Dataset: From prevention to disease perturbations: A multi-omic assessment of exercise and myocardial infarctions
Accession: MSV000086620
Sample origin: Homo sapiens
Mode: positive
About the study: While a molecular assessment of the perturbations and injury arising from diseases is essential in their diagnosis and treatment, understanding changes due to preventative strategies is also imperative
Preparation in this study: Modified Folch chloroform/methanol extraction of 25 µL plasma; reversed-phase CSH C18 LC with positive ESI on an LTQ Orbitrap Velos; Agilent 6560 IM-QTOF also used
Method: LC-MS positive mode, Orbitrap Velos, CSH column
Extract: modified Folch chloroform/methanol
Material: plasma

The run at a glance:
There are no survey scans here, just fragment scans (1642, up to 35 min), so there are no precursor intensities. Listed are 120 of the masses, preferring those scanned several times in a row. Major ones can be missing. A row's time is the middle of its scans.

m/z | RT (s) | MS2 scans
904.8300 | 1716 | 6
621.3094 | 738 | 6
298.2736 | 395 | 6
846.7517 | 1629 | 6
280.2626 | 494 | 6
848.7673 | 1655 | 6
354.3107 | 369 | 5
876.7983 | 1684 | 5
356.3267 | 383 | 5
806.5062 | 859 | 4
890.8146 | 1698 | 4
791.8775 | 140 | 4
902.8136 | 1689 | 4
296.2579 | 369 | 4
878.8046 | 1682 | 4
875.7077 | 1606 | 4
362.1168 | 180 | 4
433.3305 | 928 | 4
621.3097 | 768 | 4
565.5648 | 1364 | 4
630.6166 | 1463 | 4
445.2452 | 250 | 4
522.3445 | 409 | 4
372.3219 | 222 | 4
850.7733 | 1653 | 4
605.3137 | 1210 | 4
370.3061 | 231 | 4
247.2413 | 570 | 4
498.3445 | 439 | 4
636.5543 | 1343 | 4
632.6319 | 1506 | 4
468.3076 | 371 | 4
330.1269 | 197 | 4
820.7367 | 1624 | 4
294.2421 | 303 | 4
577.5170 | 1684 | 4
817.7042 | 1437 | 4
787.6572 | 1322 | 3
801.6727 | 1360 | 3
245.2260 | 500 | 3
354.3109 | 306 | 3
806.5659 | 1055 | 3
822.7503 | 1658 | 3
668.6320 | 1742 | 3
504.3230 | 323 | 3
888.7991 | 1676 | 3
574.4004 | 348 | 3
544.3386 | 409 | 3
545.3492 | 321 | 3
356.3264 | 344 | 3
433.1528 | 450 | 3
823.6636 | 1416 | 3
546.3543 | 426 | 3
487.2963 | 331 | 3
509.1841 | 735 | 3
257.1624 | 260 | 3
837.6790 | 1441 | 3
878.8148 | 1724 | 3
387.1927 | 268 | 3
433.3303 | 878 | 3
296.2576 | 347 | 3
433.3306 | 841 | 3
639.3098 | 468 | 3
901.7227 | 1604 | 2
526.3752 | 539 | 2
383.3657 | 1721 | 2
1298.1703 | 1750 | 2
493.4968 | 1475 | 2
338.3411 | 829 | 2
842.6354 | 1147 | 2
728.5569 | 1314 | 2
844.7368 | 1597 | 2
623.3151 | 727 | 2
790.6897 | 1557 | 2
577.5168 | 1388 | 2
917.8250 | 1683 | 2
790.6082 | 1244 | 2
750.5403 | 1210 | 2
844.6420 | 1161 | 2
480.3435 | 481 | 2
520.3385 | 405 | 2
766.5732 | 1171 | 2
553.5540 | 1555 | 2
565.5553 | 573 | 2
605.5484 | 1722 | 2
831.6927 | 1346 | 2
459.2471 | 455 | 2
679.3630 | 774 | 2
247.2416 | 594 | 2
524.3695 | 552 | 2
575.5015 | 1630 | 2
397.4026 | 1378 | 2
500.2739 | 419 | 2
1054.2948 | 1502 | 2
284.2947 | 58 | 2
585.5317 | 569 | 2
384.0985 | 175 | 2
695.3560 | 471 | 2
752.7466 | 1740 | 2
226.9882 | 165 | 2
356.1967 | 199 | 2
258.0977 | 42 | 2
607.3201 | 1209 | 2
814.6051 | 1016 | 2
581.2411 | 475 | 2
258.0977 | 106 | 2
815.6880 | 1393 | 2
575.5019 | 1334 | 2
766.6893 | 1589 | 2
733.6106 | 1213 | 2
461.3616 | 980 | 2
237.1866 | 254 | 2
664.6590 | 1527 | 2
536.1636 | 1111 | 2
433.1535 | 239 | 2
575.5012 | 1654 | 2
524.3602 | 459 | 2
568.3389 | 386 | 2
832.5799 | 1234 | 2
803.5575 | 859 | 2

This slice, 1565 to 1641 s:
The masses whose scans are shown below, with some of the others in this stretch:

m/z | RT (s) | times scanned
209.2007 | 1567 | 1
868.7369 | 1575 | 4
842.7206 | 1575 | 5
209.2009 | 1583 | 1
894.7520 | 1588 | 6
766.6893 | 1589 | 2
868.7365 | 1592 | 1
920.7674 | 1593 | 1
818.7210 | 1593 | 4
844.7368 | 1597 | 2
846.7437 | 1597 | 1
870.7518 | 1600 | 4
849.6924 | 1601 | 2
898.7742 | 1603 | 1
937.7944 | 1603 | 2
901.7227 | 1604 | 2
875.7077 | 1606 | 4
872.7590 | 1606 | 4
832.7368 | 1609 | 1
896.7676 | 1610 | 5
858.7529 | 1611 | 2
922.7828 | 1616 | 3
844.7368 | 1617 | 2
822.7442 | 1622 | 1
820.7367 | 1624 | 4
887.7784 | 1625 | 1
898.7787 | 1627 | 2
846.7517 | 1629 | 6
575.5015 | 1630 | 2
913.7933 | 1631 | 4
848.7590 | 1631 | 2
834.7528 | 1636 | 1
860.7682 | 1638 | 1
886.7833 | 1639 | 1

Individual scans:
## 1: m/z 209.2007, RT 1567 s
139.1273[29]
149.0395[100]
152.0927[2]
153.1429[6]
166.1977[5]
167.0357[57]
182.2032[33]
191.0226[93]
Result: Composition C13H25N2+; not identified further. This scan alone may not settle the call. Some main peaks are unassigned, so the spectrum may be mixed.

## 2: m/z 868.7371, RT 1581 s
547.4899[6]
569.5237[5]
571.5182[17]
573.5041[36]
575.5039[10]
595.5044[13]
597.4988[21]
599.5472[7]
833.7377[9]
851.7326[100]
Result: Ion formula probably C55H98NO6+.
Assigned peaks: m/z 851.7326 C55H97NO5+•; m/z 575.5039 C37H67O4+

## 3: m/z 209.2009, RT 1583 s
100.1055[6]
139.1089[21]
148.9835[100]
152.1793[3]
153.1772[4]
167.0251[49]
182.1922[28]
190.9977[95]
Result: Composition C13H25N2+; not identified further. This scan alone may not settle the call. Some main peaks are unassigned, so the spectrum may be mixed.

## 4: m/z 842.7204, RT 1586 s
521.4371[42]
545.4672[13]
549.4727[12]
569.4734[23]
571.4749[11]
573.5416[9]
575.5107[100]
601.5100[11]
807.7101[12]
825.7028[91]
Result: Composition C53H96NO6+; not identified further.

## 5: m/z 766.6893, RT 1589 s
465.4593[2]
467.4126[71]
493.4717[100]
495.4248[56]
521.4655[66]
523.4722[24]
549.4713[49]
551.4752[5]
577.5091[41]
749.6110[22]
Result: Composition C47H92NO6+; not identified further.

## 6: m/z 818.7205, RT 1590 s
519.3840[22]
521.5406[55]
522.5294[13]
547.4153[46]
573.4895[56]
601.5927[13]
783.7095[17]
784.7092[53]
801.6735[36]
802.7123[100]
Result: Ion formula probably C51H96NO6+.

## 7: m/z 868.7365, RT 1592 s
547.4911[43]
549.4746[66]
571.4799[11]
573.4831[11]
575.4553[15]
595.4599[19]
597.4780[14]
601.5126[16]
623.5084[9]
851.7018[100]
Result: Composition C55H98NO6+; not identified further.
Assigned peaks: m/z 595.4599 C38H61NO4+•; m/z 575.4553 C35H61NO5+•; m/z 549.4746 C34H63NO4+•; m/z 547.4911 C32H67O6+

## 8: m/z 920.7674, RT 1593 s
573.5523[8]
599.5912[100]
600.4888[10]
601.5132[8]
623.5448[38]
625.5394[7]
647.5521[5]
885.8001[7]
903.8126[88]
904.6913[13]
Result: Ion formula probably C59H102NO6+. Some main peaks are unassigned, so the spectrum may be mixed.

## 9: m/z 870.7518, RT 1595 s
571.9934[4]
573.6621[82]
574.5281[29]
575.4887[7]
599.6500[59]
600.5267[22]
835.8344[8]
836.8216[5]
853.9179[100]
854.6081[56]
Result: Composition C55H100NO6+; not identified further. This scan alone may not settle the call.

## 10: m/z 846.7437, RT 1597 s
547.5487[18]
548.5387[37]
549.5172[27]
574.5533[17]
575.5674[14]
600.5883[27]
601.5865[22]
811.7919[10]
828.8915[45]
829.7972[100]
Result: Ion formula probably C53H98NO6+. What was isolated is the M+2 isotope of that ion.

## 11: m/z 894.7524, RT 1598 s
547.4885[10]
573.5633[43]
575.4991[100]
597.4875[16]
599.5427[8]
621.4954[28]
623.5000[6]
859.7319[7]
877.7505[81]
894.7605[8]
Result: Composition C57H100NO6+; not identified further. This scan alone may not settle the call.

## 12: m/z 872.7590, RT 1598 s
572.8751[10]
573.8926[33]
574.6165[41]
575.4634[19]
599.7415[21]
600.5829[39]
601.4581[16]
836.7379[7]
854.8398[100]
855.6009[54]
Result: Ion formula probably C55H100NO6+. What was isolated is the M+2 isotope of that ion.

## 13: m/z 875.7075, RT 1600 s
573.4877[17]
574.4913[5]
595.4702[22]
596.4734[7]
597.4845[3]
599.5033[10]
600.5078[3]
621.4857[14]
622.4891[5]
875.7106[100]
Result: Ion formula probably C55H96NaO6+.
Assigned peaks: m/z 875.7106 precursor; m/z 597.4845 C37H66NaO4+; m/z 573.4877 C37H65O4+

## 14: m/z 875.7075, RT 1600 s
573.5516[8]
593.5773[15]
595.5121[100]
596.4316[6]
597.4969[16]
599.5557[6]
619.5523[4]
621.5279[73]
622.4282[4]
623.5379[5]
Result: Composition C55H96NaO6+; not identified further. This scan alone may not settle the call.

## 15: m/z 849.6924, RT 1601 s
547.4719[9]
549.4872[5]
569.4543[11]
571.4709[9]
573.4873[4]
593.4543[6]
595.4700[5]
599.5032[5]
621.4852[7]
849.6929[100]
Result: Ion formula probably C53H94NaO6+.
Assigned peaks: m/z 849.6929 precursor; m/z 621.4852 C39H66NaO4+; m/z 593.4543 C37H62NaO4+

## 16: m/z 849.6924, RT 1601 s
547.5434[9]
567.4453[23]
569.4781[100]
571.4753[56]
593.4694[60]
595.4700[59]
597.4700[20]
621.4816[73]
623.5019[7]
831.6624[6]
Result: Composition C53H94NaO6+; not identified further. This scan alone may not settle the call.

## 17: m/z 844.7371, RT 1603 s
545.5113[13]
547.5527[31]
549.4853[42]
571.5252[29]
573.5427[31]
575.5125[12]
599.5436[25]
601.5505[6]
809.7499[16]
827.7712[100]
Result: Composition C53H98NO6+; not identified further.

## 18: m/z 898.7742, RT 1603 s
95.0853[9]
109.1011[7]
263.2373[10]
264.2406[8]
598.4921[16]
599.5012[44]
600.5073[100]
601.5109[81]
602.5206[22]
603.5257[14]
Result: Composition C57H102NO6+; not identified further. What was isolated is the M+2 isotope of that ion.

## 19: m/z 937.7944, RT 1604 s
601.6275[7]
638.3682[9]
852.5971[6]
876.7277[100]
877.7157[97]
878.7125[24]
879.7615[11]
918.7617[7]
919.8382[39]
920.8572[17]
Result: Ion formula probably C59H105N2O6+. Another ion of the same compound would help confirm this.
Assigned peaks: m/z 877.7157 C56H95NO6+•; m/z 876.7277 C56H96N2O5+•; m/z 601.6275 C42H81O+

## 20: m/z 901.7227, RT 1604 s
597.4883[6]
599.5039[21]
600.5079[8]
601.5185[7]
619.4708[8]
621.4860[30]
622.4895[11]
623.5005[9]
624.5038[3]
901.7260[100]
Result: Ion formula probably C57H98NaO6+.
Assigned peaks: m/z 901.7260 precursor; m/z 599.5039 C39H67O4+; m/z 597.4883 C39H65O4+

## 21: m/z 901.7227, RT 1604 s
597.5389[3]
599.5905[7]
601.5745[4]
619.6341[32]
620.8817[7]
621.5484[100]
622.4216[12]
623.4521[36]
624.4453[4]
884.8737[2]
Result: Composition C57H98NaO6+; not identified further. This scan alone may not settle the call.

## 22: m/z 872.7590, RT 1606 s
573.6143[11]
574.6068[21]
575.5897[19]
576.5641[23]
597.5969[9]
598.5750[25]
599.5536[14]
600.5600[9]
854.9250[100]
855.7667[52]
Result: Ion formula probably C55H100NO6+. What was isolated is the M+2 isotope of that ion.

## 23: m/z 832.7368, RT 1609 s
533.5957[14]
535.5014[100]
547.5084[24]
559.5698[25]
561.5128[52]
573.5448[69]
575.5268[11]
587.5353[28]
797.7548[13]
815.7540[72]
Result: Ion formula probably C52H98NO6+.

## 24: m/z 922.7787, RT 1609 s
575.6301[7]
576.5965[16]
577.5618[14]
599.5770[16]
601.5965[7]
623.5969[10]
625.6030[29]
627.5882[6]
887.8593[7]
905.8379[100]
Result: Ion formula probably C59H104NO6+. This scan alone may not settle the call. Some main peaks are unassigned, so the spectrum may be mixed.

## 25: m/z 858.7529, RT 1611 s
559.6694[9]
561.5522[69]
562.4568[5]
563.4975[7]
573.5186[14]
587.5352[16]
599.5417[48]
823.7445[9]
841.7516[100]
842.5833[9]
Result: Ion formula probably C54H100NO6+.
Assigned peaks: m/z 841.7516 C54H99NO5+•; m/z 599.5417 C40H71O3+

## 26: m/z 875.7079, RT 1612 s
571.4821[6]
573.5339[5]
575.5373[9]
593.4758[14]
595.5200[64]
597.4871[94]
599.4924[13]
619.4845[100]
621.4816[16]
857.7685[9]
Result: Composition C55H96NaO6+; not identified further. Likely class: Glycerolipids. This scan alone may not settle the call.
Assigned peaks: m/z 571.4821 C39H64NaO+

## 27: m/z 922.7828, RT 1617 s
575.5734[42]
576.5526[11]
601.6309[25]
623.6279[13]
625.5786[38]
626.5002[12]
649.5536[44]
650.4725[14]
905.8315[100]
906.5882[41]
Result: Ion formula probably C59H104NO6+.

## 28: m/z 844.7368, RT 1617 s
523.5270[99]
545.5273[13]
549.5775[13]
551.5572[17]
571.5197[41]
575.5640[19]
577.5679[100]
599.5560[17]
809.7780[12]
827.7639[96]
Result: Ion formula probably C53H98NO6+.

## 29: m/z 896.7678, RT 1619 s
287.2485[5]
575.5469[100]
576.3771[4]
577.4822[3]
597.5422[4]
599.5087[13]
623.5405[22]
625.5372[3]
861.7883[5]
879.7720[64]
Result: Composition C57H102NO6+; not identified further.

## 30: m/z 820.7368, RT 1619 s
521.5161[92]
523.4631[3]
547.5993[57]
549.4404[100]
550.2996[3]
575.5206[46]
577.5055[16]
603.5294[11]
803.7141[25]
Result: Ion formula probably C51H98NO6+. Likely class: Glycerolipids.
Assigned peaks: m/z 803.7141 C51H95O6+ loss of NH3; m/z 577.5055 C36H67NO4+•; m/z 549.4404 C33H59NO5+•

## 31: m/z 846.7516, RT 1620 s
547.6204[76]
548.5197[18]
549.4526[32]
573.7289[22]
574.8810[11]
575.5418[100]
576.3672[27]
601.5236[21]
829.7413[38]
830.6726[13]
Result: Ion C53H100NO6+, likely [M+NH4]+ of C53H96O6; structure open.

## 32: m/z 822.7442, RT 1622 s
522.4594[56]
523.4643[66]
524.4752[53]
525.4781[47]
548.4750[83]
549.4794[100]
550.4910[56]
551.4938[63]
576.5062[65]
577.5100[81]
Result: Ion formula probably C51H98NO6+. What was isolated is the M+2 isotope of that ion.

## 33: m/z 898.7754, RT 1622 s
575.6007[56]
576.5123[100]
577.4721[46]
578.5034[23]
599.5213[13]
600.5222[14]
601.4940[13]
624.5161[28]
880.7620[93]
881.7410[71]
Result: Ion formula probably C57H102NO6+. What was isolated is the M+2 isotope of that ion.

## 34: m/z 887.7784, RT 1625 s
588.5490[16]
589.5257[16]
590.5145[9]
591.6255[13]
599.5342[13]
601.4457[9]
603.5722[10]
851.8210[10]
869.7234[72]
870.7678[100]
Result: Ion formula probably C55H103N2O6+. Another ion of the same compound would help confirm this. Some main peaks are unassigned, so the spectrum may be mixed.

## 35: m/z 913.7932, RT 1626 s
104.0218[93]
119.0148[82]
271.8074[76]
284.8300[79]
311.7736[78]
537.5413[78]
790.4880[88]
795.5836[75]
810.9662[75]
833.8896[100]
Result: Ion formula probably C57H105N2O6+. Another ion of the same compound would help confirm this.

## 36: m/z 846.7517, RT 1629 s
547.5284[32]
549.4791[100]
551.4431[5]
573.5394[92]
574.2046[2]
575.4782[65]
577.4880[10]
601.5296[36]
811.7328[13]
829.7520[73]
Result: Ion formula probably C53H100NO6+.

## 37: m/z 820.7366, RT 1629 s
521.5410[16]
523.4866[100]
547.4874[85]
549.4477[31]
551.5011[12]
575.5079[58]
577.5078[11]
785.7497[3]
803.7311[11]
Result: Composition C51H98NO6+; not identified further. Some main peaks are unassigned, so the spectrum may be mixed.

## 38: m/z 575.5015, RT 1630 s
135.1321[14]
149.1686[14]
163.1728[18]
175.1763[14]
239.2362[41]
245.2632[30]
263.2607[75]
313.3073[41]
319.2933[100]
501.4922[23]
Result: Ion formula probably C37H67O4+.

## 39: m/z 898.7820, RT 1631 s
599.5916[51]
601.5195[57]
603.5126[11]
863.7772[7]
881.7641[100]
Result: Composition C57H104NO6+; not identified further. This scan alone may not settle the call.

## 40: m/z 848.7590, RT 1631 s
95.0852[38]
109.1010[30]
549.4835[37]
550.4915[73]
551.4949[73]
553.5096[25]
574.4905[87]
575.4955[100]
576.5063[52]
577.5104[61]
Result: Ion formula probably C53H100NO6+. What was isolated is the M+2 isotope of that ion.

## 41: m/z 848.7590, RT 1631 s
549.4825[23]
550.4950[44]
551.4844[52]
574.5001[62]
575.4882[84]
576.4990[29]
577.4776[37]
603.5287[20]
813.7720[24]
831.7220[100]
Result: Ion formula probably C53H100NO6+. What was isolated is the M+2 isotope of that ion.

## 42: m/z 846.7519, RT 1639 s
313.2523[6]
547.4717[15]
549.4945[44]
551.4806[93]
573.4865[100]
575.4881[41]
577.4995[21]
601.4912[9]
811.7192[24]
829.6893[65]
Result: Composition C53H100NO6+; not identified further.

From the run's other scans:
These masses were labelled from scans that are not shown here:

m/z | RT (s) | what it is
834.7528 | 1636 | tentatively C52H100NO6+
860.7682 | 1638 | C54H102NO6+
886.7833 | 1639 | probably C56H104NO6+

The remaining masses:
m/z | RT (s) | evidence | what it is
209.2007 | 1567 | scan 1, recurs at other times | probably C13H25N2+ (the spectrum may be mixed) (perhaps background, or a peak's tail)
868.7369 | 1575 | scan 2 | tentatively C55H98NO6+
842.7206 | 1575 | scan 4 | probably C53H96NO6+
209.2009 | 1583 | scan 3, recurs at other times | probably C13H25N2+ (the spectrum may be mixed) (perhaps background, or a peak's tail)
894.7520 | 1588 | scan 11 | probably C57H100NO6+
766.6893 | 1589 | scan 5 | probably C47H92NO6+
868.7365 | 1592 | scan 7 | C55H98NO6+
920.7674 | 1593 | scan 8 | tentatively C59H102NO6+ (the spectrum may be mixed)
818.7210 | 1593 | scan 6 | tentatively C51H96NO6+
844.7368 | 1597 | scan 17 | probably C53H98NO6+
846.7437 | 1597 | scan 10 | perhaps an isotope peak of C53H98NO6+
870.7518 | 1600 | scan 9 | probably C55H100NO6+
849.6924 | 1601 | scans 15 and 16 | tentatively C53H94NaO6+
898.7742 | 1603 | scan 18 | perhaps an isotope peak of C57H102NO6+
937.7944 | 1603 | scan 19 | tentatively C59H105N2O6+
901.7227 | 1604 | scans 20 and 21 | tentatively C57H98NaO6+
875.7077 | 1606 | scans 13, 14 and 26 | tentatively C55H96NaO6+
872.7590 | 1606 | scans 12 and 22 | perhaps an isotope peak of C55H100NO6+
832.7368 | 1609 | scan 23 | tentatively C52H98NO6+
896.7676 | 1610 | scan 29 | probably C57H102NO6+
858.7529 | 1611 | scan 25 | tentatively C54H100NO6+
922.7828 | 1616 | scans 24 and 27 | tentatively C59H104NO6+ (the spectrum may be mixed)
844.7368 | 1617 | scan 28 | tentatively C53H98NO6+
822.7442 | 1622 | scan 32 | perhaps an isotope peak of C51H98NO6+
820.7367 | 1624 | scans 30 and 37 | tentatively C51H98NO6+
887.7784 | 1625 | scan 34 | tentatively C55H103N2O6+ (the spectrum may be mixed)
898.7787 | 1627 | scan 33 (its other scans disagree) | perhaps an isotope peak of C57H102NO6+
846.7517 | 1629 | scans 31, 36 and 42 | probably C53H96O6 [M+NH4]+
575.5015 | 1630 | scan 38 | tentatively C37H67O4+
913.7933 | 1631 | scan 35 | tentatively C57H105N2O6+
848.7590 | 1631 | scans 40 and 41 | perhaps an isotope peak of C53H100NO6+